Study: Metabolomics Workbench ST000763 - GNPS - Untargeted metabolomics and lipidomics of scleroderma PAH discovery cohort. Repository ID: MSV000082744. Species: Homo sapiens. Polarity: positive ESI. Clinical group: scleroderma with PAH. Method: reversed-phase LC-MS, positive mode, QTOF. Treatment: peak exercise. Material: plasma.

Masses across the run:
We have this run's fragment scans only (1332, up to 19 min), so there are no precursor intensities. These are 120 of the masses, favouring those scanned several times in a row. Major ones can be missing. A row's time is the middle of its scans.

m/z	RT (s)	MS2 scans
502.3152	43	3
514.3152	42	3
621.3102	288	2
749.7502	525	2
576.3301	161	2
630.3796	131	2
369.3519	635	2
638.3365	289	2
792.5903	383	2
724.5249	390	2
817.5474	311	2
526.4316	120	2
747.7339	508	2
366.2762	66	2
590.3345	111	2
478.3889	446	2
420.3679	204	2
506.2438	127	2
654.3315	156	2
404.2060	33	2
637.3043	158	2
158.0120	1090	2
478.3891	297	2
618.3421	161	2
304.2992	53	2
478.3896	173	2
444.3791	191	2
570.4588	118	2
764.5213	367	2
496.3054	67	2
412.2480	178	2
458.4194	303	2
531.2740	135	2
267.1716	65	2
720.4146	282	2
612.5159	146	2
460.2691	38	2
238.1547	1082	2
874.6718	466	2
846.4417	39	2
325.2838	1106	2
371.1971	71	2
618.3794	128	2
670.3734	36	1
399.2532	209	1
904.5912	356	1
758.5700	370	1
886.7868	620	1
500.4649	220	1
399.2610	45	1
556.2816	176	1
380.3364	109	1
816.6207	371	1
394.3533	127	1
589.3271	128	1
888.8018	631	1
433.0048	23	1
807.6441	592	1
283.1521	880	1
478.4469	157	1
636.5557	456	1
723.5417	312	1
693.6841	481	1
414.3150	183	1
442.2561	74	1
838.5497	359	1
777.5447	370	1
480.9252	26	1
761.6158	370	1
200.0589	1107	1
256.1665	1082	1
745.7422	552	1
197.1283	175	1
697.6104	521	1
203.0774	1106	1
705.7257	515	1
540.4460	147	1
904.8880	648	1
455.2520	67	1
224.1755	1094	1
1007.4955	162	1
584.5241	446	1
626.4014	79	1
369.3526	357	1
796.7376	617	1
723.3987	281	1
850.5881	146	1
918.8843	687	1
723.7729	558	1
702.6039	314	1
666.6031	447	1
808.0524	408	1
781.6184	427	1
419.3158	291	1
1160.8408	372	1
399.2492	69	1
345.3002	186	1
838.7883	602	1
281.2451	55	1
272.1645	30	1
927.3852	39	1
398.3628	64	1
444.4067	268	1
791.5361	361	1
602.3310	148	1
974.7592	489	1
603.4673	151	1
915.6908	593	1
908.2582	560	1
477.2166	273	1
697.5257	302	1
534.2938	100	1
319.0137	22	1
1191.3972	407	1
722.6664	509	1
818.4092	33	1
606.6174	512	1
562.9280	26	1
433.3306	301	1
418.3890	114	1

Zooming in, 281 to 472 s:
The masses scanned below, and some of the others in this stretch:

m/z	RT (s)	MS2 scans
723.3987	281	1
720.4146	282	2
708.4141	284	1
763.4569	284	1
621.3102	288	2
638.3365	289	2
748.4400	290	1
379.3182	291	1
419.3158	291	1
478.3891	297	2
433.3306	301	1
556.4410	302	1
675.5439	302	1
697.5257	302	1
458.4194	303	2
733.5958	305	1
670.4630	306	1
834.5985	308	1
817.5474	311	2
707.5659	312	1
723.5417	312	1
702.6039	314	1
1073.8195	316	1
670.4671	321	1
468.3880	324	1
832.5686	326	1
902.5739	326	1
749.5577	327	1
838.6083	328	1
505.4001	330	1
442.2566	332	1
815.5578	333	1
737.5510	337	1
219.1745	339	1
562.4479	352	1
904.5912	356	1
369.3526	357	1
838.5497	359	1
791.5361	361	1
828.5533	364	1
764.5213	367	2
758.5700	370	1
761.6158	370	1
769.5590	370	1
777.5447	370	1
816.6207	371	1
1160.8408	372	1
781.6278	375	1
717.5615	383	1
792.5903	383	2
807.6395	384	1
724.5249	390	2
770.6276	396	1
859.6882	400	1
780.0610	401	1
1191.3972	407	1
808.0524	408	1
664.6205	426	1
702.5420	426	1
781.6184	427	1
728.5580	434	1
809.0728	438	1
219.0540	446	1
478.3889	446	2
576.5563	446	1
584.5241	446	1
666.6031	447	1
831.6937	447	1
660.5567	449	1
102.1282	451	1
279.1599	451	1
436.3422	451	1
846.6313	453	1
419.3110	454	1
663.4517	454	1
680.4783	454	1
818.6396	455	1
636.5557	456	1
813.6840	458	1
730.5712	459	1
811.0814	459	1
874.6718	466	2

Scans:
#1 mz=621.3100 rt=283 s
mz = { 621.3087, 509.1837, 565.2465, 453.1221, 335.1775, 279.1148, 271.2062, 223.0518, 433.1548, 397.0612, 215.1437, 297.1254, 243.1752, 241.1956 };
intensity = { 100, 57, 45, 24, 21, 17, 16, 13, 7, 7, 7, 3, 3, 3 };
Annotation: Ion C33H51O7P2+, likely [M+H]+ of C33H50O7P2; structure open.
Peak assignments: 621.3087 C33H51O7P2+ (precursor) | 565.2465 C29H43O7P2+ | 509.1837 C25H35O7P2+ | 453.1221 C21H27O7P2+ | 433.1548 C19H31O7P2+ | 397.0612 C17H19O7P2+ | 335.1775 C19H28O3P+ | 297.1254 C15H22O4P+ | 279.1148 C15H20O3P+ | 271.2062 C19H27O+ | 243.1752 C17H23O+ | 241.1956 C18H25+ | 223.0518 C11H12O3P+ | 215.1437 C15H19O+

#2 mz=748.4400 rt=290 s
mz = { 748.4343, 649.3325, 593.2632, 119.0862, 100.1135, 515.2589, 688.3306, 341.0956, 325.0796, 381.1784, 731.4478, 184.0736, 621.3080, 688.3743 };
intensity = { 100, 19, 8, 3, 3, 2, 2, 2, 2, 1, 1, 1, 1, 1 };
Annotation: Small ions: 119.0862 C9H11+.

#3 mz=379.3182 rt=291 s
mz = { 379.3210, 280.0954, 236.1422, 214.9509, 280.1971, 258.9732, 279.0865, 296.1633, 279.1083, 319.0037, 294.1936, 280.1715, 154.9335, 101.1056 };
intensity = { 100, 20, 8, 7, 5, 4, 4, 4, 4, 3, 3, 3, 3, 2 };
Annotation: Unassigned.

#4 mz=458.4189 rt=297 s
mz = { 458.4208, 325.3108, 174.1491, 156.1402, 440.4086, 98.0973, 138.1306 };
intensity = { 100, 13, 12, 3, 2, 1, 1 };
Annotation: Ion C27H56NO4+, likely [M+H]+ of C27H55NO4; structure open.
Peak assignments: 458.4208 C27H56NO4+ (precursor) | 440.4086 C27H54NO3+ | 325.3108 C21H41O2+ | 174.1491 C9H20NO2+ | 98.0973 C6H12N+
Ranked candidates for C27H55NO4 [M+H]+: CCCCCCCCCCCCCCCCCC(=O)OC(C)CN(CC(C)O)CC(C)O (in silico) 0.10 | something else 0.90

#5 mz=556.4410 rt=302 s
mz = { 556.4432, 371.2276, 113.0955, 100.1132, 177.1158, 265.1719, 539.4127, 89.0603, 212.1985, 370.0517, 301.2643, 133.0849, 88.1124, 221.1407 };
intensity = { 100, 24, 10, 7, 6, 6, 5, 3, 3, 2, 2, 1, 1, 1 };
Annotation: The ion is C28H62NO9+. Class: Organooxygen compounds.
Peak assignments: 556.4432 C28H62NO9+ (precursor) | 371.2276 C16H35O9+ | 177.1158 C11H15NO+• | 113.0955 C7H13O+ | 89.0603 C4H9O2+

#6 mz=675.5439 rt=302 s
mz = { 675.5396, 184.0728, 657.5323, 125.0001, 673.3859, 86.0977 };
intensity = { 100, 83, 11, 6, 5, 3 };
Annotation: [M+H]+ of SM 32:1;O2, C37H75N2O6P (rule-based lipid annotation).
Peak assignments: 675.5396 C37H76N2O6P+ (precursor) | 657.5323 C37H74N2O5P+ | 184.0728 C5H15NO4P+ | 125.0001 C2H6O4P+

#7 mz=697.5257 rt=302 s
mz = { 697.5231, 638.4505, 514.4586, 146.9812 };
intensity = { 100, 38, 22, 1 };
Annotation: Comes out with scan 6, and the two masses fit one molecule, C37H75N2O6P, as [M+H]+ there and [M+Na]+ here. Lipid SM 32:1;O2 (C37H75N2O6P, [M+Na]+); chains and positions are not fixed.
Peak assignments: 697.5231 C37H75N2NaO6P+ (precursor) | 638.4505 C34H66NNaO6P+ | 514.4586 C32H61NNaO2+

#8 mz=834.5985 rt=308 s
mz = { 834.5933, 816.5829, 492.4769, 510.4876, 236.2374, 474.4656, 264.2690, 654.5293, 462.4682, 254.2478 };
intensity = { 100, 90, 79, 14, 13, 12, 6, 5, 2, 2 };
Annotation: A weak lead: Hex2Cer 32:1;O2, C44H83NO13, [M+H]+.
Peak assignments: 834.5933 C44H84NO13+ (precursor) | 816.5829 C44H82NO12+ | 654.5293 C38H72NO7+ | 510.4876 C32H64NO3+ | 492.4769 C32H62NO2+ | 474.4656 C32H60NO+ | 264.2690 C18H34N+ | 236.2374 C16H30N+

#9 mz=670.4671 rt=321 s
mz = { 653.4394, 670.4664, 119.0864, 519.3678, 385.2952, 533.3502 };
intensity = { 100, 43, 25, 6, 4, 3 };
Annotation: Ion formula probably C40H64NO7+.
Peak assignments: 670.4664 C40H64NO7+ (precursor) | 653.4394 C40H61O7+ | 519.3678 C31H51O6+ | 119.0864 C9H11+

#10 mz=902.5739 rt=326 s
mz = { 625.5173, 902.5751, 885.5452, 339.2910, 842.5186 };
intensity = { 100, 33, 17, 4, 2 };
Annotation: Lipid: PI 38:5 (C47H81O13P, [M+NH4]+).

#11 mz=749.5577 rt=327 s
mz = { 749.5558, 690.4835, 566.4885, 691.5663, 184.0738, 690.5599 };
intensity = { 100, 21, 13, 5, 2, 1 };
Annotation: Ion C41H79N2NaO6P+, likely [M+Na]+ of C41H79N2O6P; structure open.
Peak assignments: 749.5558 C41H79N2NaO6P+ (precursor) | 690.4835 C38H70NNaO6P+

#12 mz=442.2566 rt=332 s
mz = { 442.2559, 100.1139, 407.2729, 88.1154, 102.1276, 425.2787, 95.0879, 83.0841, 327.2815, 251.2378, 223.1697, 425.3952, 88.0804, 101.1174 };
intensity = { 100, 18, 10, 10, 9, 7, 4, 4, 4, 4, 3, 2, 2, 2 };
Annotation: Small ions: 102.1276 C6H16N+.

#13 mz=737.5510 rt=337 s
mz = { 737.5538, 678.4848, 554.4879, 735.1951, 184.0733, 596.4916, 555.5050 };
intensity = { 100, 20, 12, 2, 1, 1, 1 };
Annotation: Ion C40H79N2NaO6P+, likely [M+Na]+ of C40H79N2O6P; structure open.
Peak assignments: 737.5538 C40H79N2NaO6P+ (precursor) | 678.4848 C37H70NNaO6P+

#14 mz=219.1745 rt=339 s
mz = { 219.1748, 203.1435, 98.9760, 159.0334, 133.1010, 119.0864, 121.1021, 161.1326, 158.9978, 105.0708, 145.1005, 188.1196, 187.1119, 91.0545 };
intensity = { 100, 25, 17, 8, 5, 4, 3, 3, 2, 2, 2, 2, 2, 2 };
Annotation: The ion is C15H23O+.
Peak assignments: 219.1748 C15H23O+ (precursor) | 203.1435 C14H19O+ | 161.1326 C12H17+ | 145.1005 C11H13+ | 133.1010 C10H13+ | 121.1021 C9H13+ | 119.0864 C9H11+ | 105.0708 C8H9+ | 91.0545 C7H7+

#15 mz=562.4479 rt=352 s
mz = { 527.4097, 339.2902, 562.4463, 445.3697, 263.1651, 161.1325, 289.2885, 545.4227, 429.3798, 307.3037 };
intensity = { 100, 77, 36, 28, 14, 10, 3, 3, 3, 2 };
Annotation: Ion formula probably C34H60NO5+.
Peak assignments: 562.4463 C34H60NO5+ (precursor) | 527.4097 C34H55O4+ | 445.3697 C29H49O3+ | 339.2902 C21H39O3+ | 263.1651 C16H23O3+ | 161.1325 C12H17+

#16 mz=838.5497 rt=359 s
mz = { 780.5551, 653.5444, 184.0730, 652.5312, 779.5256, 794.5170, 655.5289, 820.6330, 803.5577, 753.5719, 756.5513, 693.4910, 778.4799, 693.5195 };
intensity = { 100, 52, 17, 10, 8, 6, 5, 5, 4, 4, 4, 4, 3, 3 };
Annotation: A weak lead: PS 40:6, C46H78NO10P, [M+H]+. What was isolated is the M+2 isotope of that ion.

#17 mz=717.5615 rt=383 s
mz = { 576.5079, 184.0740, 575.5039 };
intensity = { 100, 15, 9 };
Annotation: Ion formula probably C40H79NO7P+. What was isolated is the M+1 isotope of that ion.

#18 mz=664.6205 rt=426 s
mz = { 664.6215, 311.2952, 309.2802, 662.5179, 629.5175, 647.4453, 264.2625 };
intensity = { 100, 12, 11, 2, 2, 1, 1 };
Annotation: Ranked ion formulas (unconfirmed): C42H82NO4+, score 0.19.

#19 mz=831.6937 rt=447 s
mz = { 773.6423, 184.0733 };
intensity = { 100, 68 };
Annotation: Likely the lipid SM 42:1;O3 (C47H95N2O7P, [M+H]+). This scan alone may not settle the call.
Peak assignments: 773.6423 C45H90O7P+ | 184.0733 C5H15NO4P+

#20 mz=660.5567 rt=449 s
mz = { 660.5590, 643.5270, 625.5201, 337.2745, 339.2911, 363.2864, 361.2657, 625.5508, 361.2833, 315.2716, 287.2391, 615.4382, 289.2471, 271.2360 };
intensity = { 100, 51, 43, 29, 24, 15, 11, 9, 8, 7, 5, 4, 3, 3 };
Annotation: The ion is C41H74NO5+. This scan alone may not settle the call.
Peak assignments: 660.5590 C41H74NO5+ (precursor) | 625.5201 C41H69O4+ | 339.2911 C21H39O3+ | 337.2745 C21H37O3+ | 287.2391 C20H31O+

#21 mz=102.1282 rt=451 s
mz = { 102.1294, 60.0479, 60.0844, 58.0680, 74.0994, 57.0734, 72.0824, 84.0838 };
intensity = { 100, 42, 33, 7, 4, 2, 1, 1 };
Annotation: Ion formula probably C6H16N+.

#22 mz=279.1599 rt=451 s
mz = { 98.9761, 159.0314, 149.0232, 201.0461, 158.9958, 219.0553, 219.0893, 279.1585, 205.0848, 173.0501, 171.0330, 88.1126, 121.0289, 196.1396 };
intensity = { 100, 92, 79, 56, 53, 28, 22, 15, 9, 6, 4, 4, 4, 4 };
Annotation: Likely calcium adduct ion: CaC10H27N2O4+.

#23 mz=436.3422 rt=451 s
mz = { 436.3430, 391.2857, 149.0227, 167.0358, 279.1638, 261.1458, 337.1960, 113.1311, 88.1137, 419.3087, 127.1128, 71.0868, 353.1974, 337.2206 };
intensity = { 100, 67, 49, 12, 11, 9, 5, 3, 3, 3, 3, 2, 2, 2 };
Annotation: Ion C26H46NO4+, likely [M+NH4]+ of C26H42O4; structure open. This scan alone may not settle the call.
Peak assignments: 436.3430 C26H46NO4+ (precursor) | 391.2857 C24H39O4+ | 149.0227 C8H5O3+ | 127.1128 C8H15O+

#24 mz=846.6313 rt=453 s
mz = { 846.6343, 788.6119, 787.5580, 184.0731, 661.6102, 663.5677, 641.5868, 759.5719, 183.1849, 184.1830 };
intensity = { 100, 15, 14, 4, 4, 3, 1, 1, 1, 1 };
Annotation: Ion C48H90NNaO7P+, likely [M+Na]+ of C48H90NO7P; structure open.
Peak assignments: 846.6343 C48H90NNaO7P+ (precursor) | 788.6119 C48H85O6P+• | 661.6102 C41H82NaO4+

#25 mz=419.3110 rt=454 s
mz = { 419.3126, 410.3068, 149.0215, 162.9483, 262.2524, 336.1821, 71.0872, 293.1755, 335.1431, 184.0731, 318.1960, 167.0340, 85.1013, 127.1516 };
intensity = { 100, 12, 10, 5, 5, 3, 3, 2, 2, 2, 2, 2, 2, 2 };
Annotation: Ion formula probably C24H44NaO4+. This scan alone may not settle the call.

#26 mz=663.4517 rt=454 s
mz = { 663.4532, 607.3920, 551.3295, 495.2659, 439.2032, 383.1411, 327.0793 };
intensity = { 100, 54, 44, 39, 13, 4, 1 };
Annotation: Level 2: Tris(2,4-di-tert-butylphenyl)phosphate | C42H63O4P | [M+H]+ | CC(C)(C)c1ccc(OP(=O)(Oc2ccc(C(C)(C)C)cc2C(C)(C)C)Oc2ccc(C(C)(C)C)cc2C(C)(C)C)c(C(C)(C)C)c1.
Peak assignments: 663.4532 C42H64O4P+ (precursor) | 607.3920 C38H56O4P+ | 551.3295 C34H48O4P+ | 495.2659 C30H40O4P+ | 439.2032 C26H32O4P+ | 383.1411 C22H24O4P+

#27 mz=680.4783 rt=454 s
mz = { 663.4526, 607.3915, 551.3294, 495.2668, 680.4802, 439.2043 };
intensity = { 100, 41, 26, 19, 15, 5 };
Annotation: Elutes with scan 26, and together they fit one molecule, C42H63O4P, as [M+H]+ there and [M+NH4]+ here. [M+NH4]+ of C42H63O4P, probably Tris(2,4-di-tert-butylphenyl)phosphate, CC(C)(C)c1ccc(OP(=O)(Oc2ccc(C(C)(C)C)cc2C(C)(C)C)Oc2ccc(C(C)(C)C)cc2C(C)(C)C)c(C(C)(C)C)c1. Class: Organic phosphoric acids and derivatives.
Peak assignments: 680.4802 C42H67NO4P+ (precursor) | 663.4526 C42H64O4P+ | 607.3915 C38H56O4P+ | 551.3294 C34H48O4P+ | 495.2668 C30H40O4P+ | 439.2043 C26H32O4P+
Ranked candidates for C42H63O4P [M+NH4]+: Tris(2,4-di-tert-butylphenyl)phosphate, CC(C)(C)c1ccc(OP(=O)(Oc2ccc(C(C)(C)C)cc2C(C)(C)C)Oc2ccc(C(C)(C)C)cc2C(C)(C)C)c(C(C)(C)C)c1 0.73 | tris(3,5-ditert-butylphenyl) phosphate, CC(C)(C)c1cc(OP(=O)(Oc2cc(C(C)(C)C)cc(C(C)(C)C)c2)Oc2cc(C(C)(C)C)cc(C(C)(C)C)c2)cc(C(C)(C)C)c1 0.04 | something else 0.23

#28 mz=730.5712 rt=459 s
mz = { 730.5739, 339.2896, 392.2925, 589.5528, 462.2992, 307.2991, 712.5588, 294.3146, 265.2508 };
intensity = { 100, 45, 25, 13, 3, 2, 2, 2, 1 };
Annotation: A weak lead: PE O-36:2, C41H80NO7P, [M+H]+.
Peak assignments: 730.5739 C41H81NO7P+ (precursor) | 462.2992 C23H45NO6P+ | 392.2925 C20H43NO4P+ | 339.2896 C21H39O3+ | 307.2991 C21H39O+

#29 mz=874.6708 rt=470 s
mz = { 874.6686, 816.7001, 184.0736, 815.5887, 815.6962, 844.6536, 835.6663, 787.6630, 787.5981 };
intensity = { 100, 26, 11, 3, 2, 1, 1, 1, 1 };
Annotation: Ion formula probably C52H93NO7P+.

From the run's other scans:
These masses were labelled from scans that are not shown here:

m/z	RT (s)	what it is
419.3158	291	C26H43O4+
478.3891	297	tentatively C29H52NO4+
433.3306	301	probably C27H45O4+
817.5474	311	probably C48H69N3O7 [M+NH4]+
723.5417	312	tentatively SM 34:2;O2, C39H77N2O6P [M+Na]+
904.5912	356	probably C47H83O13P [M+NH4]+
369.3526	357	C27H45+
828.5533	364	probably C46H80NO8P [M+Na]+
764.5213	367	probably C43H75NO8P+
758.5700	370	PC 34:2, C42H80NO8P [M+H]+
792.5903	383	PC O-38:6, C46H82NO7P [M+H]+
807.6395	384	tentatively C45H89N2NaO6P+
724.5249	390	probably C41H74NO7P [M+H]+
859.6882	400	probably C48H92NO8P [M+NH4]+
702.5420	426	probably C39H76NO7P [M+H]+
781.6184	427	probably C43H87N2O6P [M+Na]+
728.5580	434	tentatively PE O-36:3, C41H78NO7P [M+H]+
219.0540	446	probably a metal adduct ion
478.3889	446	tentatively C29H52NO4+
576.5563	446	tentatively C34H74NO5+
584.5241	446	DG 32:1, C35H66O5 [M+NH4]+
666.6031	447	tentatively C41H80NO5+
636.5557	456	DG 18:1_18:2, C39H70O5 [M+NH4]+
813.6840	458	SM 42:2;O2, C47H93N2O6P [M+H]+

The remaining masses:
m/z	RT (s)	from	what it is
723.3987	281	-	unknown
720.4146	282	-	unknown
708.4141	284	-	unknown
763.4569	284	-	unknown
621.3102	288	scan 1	probably C33H50O7P2 [M+H]+
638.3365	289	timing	probably [M+NH4]+ of the molecule that gives 621.3102 (C33H50O7P2)
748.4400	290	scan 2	unknown
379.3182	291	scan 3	unknown
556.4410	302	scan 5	C28H62NO9+
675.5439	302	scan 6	SM 32:1;O2, C37H75N2O6P [M+H]+
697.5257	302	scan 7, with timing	probably [M+Na]+ of the molecule that gives 675.5439 (SM 32:1;O2)
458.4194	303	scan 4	probably C27H55NO4 [M+H]+
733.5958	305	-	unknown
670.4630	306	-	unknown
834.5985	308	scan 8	tentatively Hex2Cer 32:1;O2, C44H83NO13 [M+H]+
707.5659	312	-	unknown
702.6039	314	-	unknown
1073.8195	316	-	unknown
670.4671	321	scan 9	tentatively C40H64NO7+
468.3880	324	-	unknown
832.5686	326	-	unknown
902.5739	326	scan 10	PI 38:5, C47H81O13P [M+NH4]+
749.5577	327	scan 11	probably C41H79N2O6P [M+Na]+
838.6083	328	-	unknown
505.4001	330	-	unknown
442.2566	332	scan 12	unknown
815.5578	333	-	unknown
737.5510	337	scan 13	probably C40H79N2O6P [M+Na]+
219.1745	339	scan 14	C15H23O+
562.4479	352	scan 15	tentatively C34H60NO5+
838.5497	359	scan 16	perhaps an isotope peak of C46H79NO10P+
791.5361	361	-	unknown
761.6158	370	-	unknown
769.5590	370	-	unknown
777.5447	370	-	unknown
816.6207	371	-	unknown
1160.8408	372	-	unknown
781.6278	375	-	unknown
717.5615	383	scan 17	perhaps an isotope peak of C40H79NO7P+
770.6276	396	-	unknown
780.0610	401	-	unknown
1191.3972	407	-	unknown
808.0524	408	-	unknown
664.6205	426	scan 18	unknown
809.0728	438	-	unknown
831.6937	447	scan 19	likely SM 42:1;O3, C47H95N2O7P [M+H]+
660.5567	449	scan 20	probably C41H74NO5+
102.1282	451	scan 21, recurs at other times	tentatively C6H16N+ (perhaps background, or a peak's tail)
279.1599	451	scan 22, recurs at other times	probably a calcium adduct ion (perhaps background, or a peak's tail)
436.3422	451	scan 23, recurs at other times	probably C26H42O4 [M+NH4]+ (perhaps background, or a peak's tail)
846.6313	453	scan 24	probably C48H90NO7P [M+Na]+
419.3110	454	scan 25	tentatively C24H44NaO4+
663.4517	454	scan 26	putatively Tris(2,4-di-tert-butylphenyl)phosphate, C42H63O4P [M+H]+, usually a lab contaminant
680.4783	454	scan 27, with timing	probably [M+NH4]+ of the molecule that gives 663.4517 (putatively Tris(2,4-di-tert-butylphenyl)phosphate), usually a lab contaminant
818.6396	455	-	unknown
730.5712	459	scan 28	tentatively PE O-36:2, C41H80NO7P [M+H]+
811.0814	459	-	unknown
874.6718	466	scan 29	tentatively C52H93NO7P+

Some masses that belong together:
- At 288 s, 2 masses probably come from one molecule, C33H50O7P2: 621.3102 [M+H]+ and 638.3365 [M+NH4]+.
- At 302 s, 2 masses probably come from one molecule, SM 32:1;O2 (C37H75N2O6P): 675.5439 [M+H]+ and 697.5257 [M+Na]+.
- At 454 s, 2 masses probably come from one molecule, putatively Tris(2,4-di-tert-butylphenyl)phosphate (C42H63O4P), usually a lab contaminant: 663.4517 [M+H]+ and 680.4783 [M+NH4]+.